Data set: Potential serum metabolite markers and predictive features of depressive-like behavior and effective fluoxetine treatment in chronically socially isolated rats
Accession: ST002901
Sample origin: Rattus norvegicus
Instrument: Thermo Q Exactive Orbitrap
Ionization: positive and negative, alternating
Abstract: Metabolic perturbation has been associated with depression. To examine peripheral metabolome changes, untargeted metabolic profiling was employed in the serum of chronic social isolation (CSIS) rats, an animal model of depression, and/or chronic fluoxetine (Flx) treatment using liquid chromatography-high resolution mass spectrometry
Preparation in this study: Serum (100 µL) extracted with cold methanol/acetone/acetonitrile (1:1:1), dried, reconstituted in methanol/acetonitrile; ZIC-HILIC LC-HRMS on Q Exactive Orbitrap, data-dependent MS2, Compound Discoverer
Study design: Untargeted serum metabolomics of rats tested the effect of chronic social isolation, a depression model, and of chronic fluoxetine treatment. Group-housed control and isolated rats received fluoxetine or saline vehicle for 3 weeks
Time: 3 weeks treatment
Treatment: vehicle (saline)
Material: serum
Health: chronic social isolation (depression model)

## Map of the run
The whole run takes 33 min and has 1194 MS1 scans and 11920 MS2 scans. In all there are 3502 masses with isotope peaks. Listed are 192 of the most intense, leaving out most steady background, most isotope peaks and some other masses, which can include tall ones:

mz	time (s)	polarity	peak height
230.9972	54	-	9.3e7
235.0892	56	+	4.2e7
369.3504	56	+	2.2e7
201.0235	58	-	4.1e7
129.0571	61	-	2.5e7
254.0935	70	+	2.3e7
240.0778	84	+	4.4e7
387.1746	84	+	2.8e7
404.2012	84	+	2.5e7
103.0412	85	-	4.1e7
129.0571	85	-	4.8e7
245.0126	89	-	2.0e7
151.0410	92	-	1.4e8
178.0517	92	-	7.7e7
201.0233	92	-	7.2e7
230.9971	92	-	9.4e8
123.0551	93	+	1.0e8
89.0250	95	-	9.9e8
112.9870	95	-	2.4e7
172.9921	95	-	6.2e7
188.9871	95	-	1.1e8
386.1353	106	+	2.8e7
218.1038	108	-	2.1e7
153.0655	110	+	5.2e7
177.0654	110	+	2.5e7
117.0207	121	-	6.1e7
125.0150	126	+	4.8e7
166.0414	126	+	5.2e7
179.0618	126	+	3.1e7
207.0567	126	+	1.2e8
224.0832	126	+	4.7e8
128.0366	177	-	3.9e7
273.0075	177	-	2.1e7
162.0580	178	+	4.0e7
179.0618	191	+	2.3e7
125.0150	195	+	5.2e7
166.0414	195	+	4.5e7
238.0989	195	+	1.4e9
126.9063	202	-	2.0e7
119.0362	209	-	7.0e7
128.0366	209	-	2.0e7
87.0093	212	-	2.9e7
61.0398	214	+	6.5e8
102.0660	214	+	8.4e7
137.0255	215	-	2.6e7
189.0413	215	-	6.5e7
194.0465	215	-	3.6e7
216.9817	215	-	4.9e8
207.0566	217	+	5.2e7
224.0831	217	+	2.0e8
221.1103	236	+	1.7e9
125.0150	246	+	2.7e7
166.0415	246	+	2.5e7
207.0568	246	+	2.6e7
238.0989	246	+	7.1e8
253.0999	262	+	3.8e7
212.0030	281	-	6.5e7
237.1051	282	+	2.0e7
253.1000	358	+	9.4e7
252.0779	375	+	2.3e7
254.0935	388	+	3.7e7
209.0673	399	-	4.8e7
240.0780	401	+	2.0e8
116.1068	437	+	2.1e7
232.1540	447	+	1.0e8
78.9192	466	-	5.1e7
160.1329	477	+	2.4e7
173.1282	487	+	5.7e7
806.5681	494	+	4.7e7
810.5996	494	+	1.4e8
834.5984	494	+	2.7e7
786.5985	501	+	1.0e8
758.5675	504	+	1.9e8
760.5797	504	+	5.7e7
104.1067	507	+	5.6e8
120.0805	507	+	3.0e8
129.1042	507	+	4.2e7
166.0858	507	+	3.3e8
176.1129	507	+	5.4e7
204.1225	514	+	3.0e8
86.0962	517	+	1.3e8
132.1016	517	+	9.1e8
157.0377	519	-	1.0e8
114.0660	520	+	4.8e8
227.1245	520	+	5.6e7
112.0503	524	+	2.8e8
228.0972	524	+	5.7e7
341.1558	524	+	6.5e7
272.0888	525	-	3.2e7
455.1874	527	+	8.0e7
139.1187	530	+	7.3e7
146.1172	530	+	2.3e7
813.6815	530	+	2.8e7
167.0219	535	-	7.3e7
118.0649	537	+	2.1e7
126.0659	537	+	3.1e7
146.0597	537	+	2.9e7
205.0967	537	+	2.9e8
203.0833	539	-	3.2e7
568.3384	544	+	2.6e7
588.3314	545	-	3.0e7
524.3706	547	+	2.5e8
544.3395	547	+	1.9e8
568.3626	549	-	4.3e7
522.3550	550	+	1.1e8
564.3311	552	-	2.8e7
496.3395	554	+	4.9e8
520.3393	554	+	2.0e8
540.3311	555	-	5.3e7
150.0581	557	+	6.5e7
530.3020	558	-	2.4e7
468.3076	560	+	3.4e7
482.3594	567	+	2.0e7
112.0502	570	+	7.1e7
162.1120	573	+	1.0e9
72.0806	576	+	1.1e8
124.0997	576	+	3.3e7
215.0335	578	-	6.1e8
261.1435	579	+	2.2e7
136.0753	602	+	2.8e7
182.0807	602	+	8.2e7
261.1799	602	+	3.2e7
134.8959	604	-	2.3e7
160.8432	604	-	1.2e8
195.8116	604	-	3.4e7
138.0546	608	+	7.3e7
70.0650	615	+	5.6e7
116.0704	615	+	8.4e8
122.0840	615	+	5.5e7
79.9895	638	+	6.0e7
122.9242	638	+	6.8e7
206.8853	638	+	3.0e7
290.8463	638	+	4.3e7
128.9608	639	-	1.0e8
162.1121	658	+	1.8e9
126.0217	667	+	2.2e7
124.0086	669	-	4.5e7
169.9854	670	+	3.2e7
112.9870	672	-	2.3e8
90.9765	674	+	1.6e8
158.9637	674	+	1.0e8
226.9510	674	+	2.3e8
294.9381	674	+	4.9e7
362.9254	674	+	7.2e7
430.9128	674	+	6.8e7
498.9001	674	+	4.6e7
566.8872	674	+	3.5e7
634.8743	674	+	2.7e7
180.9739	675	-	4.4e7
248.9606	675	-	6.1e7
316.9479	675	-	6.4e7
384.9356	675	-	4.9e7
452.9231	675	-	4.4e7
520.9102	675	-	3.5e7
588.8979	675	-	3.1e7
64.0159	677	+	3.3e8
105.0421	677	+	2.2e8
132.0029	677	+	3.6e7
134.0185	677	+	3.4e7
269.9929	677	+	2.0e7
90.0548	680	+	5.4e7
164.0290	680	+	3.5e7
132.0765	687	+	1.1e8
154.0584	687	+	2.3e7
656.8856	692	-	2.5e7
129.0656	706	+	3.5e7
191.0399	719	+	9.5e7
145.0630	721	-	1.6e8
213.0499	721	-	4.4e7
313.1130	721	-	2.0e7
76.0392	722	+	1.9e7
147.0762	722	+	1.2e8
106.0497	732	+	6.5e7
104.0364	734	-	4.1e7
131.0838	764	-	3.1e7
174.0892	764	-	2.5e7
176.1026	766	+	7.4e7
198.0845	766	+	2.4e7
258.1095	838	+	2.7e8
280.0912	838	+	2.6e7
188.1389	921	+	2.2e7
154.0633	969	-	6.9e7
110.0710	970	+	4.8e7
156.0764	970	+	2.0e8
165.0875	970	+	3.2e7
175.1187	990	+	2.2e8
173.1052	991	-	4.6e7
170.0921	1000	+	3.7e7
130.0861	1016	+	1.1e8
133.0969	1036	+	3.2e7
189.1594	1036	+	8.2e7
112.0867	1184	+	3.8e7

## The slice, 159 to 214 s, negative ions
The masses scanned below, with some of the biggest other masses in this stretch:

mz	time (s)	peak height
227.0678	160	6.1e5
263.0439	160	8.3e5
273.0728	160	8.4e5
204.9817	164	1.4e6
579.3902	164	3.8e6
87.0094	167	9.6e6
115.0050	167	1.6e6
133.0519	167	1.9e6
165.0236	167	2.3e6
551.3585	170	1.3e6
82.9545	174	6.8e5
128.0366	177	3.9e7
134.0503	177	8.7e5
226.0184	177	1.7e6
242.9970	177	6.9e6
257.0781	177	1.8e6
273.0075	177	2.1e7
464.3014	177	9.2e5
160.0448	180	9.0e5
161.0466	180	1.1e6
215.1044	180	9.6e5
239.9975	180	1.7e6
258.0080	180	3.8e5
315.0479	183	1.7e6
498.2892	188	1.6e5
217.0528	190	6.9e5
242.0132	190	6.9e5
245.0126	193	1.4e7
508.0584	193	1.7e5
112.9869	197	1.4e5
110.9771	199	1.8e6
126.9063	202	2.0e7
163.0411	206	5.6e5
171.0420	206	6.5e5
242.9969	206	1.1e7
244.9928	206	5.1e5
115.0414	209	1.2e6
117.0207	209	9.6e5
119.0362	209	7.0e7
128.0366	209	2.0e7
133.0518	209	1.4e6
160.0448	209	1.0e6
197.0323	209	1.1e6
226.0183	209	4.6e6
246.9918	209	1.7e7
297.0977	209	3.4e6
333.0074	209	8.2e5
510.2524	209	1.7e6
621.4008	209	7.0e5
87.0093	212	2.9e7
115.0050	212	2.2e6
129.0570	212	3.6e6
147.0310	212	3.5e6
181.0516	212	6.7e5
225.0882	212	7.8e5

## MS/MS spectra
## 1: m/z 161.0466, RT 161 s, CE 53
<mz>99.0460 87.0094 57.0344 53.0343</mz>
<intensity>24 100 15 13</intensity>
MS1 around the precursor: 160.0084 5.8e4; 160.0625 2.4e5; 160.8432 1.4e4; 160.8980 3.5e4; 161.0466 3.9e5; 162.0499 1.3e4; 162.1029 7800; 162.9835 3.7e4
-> Tentative composition C6H9O5-. Confidence 0.72.
Annotated peaks: 57.0344 C3H5O- | 87.0094 C3H3O3- | 99.0460 C5H7O2-

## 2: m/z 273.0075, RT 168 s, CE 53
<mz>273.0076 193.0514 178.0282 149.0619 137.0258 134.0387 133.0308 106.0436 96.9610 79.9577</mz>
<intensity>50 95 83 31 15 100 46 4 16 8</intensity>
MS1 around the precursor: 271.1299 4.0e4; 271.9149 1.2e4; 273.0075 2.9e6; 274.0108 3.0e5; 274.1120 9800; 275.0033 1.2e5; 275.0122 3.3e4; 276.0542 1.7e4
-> Tentatively ferulic acid 4-sulfate, COc1cc(C=CC(=O)O)ccc1OS(=O)(=O)O (C10H10O7S, [M-H]-). Confidence 0.56. Class: Cinnamic acids and derivatives.
Annotated peaks: 96.9610 HO4S- | 133.0308 C8H5O2- | 134.0387 C8H6O2-• | 137.0258 C7H5O3- | 149.0619 C9H9O2- | 178.0282 C9H6O4-• | 193.0514 C10H9O4- | 273.0076 C10H9O7S- (precursor)
Possible structures for C10H10O7S [M-H]- (probability): 0.56 ferulic acid 4-sulfate, COc1cc(C=CC(=O)O)ccc1OS(=O)(=O)O | 0.09 Isoferulic acid 3-sulfate, COc1ccc(C=CC(=O)O)cc1OS(=O)(=O)O | 0.35 not listed

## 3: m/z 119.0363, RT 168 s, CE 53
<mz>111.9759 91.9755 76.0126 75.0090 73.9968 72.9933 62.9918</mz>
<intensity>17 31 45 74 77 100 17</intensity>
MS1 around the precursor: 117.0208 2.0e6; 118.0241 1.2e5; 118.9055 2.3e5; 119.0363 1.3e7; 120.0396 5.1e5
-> Unassigned.

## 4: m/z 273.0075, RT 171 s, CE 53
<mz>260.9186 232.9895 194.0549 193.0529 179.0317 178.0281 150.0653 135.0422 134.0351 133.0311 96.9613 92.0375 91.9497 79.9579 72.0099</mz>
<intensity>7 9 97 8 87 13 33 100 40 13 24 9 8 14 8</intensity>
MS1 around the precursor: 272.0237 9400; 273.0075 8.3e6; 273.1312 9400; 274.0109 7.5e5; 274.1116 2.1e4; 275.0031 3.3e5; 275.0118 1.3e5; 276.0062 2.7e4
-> Tentative composition C10H9O7S-. Some main peaks are unassigned, so the spectrum may be mixed.

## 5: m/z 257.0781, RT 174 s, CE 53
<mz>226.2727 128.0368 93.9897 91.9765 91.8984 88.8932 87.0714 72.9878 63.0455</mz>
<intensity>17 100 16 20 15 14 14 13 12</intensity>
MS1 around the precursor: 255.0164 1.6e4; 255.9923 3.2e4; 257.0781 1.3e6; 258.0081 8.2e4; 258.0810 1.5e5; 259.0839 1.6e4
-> Possibly a dimer of the ion at 128.0368. Precursor loses C5H7NO3 to 128.0368.

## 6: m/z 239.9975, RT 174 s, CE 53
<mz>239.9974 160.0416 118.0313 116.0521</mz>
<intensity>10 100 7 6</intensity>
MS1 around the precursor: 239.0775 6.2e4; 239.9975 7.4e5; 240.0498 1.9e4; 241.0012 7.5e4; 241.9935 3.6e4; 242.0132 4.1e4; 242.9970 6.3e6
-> C9H6NO5S-; most likely C9H7NO5S as [M-H]-. No structure assigned. Confidence 0.96.
Annotated peaks: 160.0416 C9H6NO2- | 239.9974 C9H6NO5S- (precursor)

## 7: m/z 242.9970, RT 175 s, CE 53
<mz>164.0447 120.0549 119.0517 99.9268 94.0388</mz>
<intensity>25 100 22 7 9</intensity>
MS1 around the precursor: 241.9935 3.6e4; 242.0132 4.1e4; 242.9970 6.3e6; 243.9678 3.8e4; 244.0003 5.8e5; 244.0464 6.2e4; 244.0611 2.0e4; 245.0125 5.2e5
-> The ion is C9H7O6S-. A better scan would help confirm this. Some main peaks are unassigned, so the spectrum may be mixed.

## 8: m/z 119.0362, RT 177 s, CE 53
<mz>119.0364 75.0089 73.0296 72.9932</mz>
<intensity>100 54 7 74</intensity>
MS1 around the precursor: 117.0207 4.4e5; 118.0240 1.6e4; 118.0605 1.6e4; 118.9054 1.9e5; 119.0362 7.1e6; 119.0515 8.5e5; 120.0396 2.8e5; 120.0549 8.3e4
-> No annotation.

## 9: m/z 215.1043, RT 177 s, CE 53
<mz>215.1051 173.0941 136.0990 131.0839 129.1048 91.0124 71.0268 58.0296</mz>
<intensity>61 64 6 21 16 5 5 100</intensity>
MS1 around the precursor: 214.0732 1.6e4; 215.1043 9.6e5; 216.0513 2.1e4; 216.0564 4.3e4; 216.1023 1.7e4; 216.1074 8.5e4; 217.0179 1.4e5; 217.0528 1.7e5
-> [M-H]- of C9H16N2O4: 2,5-Bis(acetylamino)pentanoic acid, CC(=O)NCCCC(NC(C)=O)C(=O)O. Confidence 0.96. Class: Carboxylic acids and derivatives.
Annotated peaks: 58.0296 C2H4NO- | 131.0839 C5H11N2O2- | 173.0941 C7H13N2O3- | 215.1051 C9H15N2O4- (precursor)
Possible structures for C9H16N2O4 [M-H]- (probability): 0.96 2,5-Bis(acetylamino)pentanoic acid, CC(=O)NCCCC(NC(C)=O)C(=O)O | 0.04 not listed

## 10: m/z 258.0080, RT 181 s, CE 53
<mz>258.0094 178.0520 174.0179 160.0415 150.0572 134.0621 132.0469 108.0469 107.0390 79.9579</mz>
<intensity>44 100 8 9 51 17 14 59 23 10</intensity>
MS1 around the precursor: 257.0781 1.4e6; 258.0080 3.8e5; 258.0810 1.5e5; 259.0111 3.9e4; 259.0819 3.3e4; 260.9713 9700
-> Tentative composition C9H8NO6S-. Confidence 0.51.
Annotated peaks: 134.0621 C8H8NO- | 150.0572 C8H8NO2- | 160.0415 C9H6NO2- | 178.0520 C9H8NO3- | 258.0094 C9H8NO6S- (precursor)

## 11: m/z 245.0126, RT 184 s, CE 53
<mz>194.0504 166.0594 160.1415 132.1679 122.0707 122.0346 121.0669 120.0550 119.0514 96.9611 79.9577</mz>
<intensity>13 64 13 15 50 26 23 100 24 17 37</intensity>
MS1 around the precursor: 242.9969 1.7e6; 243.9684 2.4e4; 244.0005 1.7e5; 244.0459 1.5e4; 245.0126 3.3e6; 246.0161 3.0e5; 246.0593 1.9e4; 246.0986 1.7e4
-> Tentative composition C9H9O6S-. Some main peaks are unassigned, so the spectrum may be mixed.

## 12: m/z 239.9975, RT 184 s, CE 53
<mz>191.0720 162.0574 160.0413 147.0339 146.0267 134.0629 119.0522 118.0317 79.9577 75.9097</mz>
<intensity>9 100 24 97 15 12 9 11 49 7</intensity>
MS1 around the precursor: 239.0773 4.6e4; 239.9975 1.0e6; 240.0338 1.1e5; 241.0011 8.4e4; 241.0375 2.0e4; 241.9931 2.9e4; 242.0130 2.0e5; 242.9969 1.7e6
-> C9H6NO5S-; most likely C9H7NO5S as [M-H]-. No structure assigned. A better scan would help confirm this. Confidence 0.90.
Annotated peaks: 147.0339 C8H5NO2-• | 160.0413 C9H6NO2-

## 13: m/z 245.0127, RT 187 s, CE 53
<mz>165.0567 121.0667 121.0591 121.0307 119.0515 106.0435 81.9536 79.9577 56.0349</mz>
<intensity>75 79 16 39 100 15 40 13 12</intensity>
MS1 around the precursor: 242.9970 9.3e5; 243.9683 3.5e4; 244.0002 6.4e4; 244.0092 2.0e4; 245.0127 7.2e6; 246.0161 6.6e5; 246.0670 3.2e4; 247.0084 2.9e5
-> Tentative composition C9H9O6S-. A better scan would help confirm this. Confidence 0.71.
Annotated peaks: 106.0435 C7H6O-• | 119.0515 C8H7O- | 121.0307 C7H5O2- | 121.0667 C8H9O- | 165.0567 C9H9O3-
Possible structures for C9H10O6S [M-H]- (probability): 0.28 3-(3-Hydroxyphenyl)propionic acid sulfate, O=C(O)CCc1cccc(OS(=O)(=O)O)c1 | 0.72 not listed

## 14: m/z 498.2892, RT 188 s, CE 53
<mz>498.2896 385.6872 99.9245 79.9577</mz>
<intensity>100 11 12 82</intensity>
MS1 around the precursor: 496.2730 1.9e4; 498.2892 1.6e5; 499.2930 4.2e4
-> C26H44NO6S-; most likely C26H45NO6S as [M-H]-. No structure assigned. Confidence 0.71.
Possible structures for C26H45NO6S [M-H]- (probability): 0.24 Taurochenodeoxycholic acid, CC(CCC(=O)NCCS(=O)(=O)O)C1CCC2C3C(O)CC4CC(O)CCC4(C)C3CCC12C | 0.76 not listed

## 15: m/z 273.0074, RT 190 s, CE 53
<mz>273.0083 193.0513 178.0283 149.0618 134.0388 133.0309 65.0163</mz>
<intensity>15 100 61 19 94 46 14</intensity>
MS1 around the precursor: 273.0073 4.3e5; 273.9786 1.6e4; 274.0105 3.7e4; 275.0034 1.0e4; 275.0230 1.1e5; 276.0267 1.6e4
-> Tentatively ferulic acid 4-sulfate, COc1cc(C=CC(=O)O)ccc1OS(=O)(=O)O (C10H10O7S, [M-H]-). Confidence 0.56. Class: Cinnamic acids and derivatives.
Annotated peaks: 133.0309 C8H5O2- | 149.0618 C9H9O2- | 178.0283 C9H6O4-• | 193.0513 C10H9O4- | 273.0083 C10H9O7S- (precursor)
Possible structures for C10H10O7S [M-H]- (probability): 0.56 ferulic acid 4-sulfate, COc1cc(C=CC(=O)O)ccc1OS(=O)(=O)O | 0.09 Isoferulic acid 3-sulfate, COc1ccc(C=CC(=O)O)cc1OS(=O)(=O)O | 0.35 not listed

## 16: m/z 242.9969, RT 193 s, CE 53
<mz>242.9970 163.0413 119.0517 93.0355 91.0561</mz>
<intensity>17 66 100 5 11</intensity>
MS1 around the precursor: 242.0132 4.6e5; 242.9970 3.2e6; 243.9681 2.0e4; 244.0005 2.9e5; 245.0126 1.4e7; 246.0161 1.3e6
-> C9H7O6S-; most likely C9H8O6S as [M-H]-. No structure assigned.

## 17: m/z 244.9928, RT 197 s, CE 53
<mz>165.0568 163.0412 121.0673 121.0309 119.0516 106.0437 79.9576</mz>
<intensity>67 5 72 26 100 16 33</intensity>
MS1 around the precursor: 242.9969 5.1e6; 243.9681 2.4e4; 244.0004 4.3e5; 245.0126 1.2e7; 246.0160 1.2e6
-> Tentative composition C9H7O6S-. The selected precursor is its M+2 isotope peak. The spectrum may be mixed.

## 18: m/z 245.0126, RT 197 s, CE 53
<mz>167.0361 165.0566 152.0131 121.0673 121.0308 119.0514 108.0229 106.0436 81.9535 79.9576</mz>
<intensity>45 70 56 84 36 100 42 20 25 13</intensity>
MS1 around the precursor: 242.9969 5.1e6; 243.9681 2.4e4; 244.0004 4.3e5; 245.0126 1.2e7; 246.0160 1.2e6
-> C9H9O6S-; most likely C9H10O6S as [M-H]-. No structure assigned. Confidence 0.86.
Annotated peaks: 106.0436 C7H6O-• | 108.0229 C6H4O2-• | 119.0514 C8H7O- | 121.0308 C7H5O2- | 165.0566 C9H9O3- | 167.0361 C8H7O4-
Possible structures for C9H10O6S [M-H]- (probability): 0.23 2-[4-(sulfooxy)phenyl]propanoic acid, CC(C(=O)O)c1ccc(OS(=O)(=O)O)cc1 | 0.08 3-(3-Hydroxyphenyl)propionic acid sulfate, O=C(O)CCc1cccc(OS(=O)(=O)O)c1 | 0.69 not listed

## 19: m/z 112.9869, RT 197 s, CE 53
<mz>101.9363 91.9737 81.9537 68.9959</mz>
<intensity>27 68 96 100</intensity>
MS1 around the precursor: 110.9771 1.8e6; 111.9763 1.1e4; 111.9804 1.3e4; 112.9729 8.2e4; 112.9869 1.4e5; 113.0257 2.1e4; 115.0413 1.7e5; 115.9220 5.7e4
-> Likely inorganic or metal-containing ion. Confidence 0.65.

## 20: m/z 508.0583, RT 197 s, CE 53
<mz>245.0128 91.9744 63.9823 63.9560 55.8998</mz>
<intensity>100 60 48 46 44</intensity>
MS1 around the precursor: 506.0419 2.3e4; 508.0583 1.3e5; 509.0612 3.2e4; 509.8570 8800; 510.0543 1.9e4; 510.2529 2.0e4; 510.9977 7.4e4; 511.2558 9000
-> Likely inorganic or metal-containing ion. Confidence 0.65.

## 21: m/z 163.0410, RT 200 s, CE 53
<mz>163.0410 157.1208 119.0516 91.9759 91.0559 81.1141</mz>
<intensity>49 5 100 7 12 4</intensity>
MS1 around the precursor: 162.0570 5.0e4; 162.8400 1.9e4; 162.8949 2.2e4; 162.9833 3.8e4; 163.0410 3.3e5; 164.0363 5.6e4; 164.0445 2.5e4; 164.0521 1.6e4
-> Appears at about the same time as scan 16, which has this ion among its fragments, so it may be a piece broken off in the ion source. Without that clue: Precursor loses CO2 to 119.0516.

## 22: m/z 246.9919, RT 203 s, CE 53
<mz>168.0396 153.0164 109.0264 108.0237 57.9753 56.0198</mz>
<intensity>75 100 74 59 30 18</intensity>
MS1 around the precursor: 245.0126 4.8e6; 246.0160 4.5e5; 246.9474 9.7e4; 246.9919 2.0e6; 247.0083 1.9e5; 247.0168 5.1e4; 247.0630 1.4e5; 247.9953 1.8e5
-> C8H7O7S-; most likely C8H8O7S as [M-H]-. No structure assigned. Some main peaks are unassigned, so the spectrum may be mixed.

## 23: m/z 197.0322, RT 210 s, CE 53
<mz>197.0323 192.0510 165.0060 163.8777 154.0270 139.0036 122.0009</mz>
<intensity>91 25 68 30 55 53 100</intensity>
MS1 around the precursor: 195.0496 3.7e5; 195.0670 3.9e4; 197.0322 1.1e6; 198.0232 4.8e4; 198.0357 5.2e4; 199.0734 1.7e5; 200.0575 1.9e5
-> C6H5N4O4-; most likely C6H6N4O4 as [M-H]-. No structure assigned. Confidence 0.78.
Annotated peaks: 122.0009 C4N3O2- | 154.0270 C5H4N3O3- | 197.0323 C6H5N4O4- (precursor)

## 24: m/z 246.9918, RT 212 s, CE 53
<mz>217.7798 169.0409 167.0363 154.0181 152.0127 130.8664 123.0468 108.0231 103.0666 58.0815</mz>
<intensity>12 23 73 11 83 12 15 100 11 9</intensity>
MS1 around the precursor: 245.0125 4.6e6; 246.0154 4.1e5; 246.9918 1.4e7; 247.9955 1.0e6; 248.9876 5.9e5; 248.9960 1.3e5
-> Tentative composition C8H7O7S-. A better scan would help confirm this.

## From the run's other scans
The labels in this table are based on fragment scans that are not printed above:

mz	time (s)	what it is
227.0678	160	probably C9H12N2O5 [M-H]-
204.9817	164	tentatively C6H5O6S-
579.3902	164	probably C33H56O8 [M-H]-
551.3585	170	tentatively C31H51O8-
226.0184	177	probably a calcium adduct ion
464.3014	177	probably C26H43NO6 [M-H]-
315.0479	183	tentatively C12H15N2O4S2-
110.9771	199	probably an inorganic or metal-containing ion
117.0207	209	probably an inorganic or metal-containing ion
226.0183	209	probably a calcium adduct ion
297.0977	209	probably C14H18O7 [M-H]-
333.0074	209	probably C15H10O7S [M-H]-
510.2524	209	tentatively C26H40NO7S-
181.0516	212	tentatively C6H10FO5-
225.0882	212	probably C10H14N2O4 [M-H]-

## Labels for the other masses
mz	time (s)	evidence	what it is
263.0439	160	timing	probably [M+Cl]- of the molecule that gives 227.0678 (C9H12N2O5)
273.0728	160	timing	probably [M+HCOO]- of the molecule that gives 227.0678 (C9H12N2O5)
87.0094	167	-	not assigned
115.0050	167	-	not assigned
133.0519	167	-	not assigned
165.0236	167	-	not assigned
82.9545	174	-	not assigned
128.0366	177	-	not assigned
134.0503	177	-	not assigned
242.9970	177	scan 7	probably C9H7O6S- (the spectrum may be mixed)
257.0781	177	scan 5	not assigned
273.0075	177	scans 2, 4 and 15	tentatively ferulic acid 4-sulfate, C10H10O7S [M-H]-
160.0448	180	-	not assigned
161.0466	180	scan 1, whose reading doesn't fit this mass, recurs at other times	not assigned (perhaps background, or a peak's tail)
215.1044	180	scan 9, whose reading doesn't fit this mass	not assigned
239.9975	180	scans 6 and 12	probably C9H7NO5S [M-H]-
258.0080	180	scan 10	tentatively C9H8NO6S-
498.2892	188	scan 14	probably C26H45NO6S [M-H]-
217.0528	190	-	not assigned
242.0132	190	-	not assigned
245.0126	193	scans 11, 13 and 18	probably C9H10O6S [M-H]-
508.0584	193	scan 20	probably an inorganic or metal-containing ion
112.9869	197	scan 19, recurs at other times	probably an inorganic or metal-containing ion (perhaps background, or a peak's tail)
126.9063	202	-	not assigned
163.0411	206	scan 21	not assigned
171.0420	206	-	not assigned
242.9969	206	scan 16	probably C9H8O6S [M-H]-
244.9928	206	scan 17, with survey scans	probably an isotope peak of 242.9969
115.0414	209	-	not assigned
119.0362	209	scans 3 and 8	not assigned
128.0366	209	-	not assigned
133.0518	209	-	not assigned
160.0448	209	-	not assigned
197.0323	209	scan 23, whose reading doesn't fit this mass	not assigned
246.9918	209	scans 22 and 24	probably C8H8O7S [M-H]- (the spectrum may be mixed)
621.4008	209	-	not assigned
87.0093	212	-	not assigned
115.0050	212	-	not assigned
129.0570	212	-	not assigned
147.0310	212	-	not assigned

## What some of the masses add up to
- At 160 s, 3 masses probably come from one molecule, C9H12N2O5: 227.0678 [M-H]-, 273.0728 [M+HCOO]- and 263.0439 [M+Cl]-.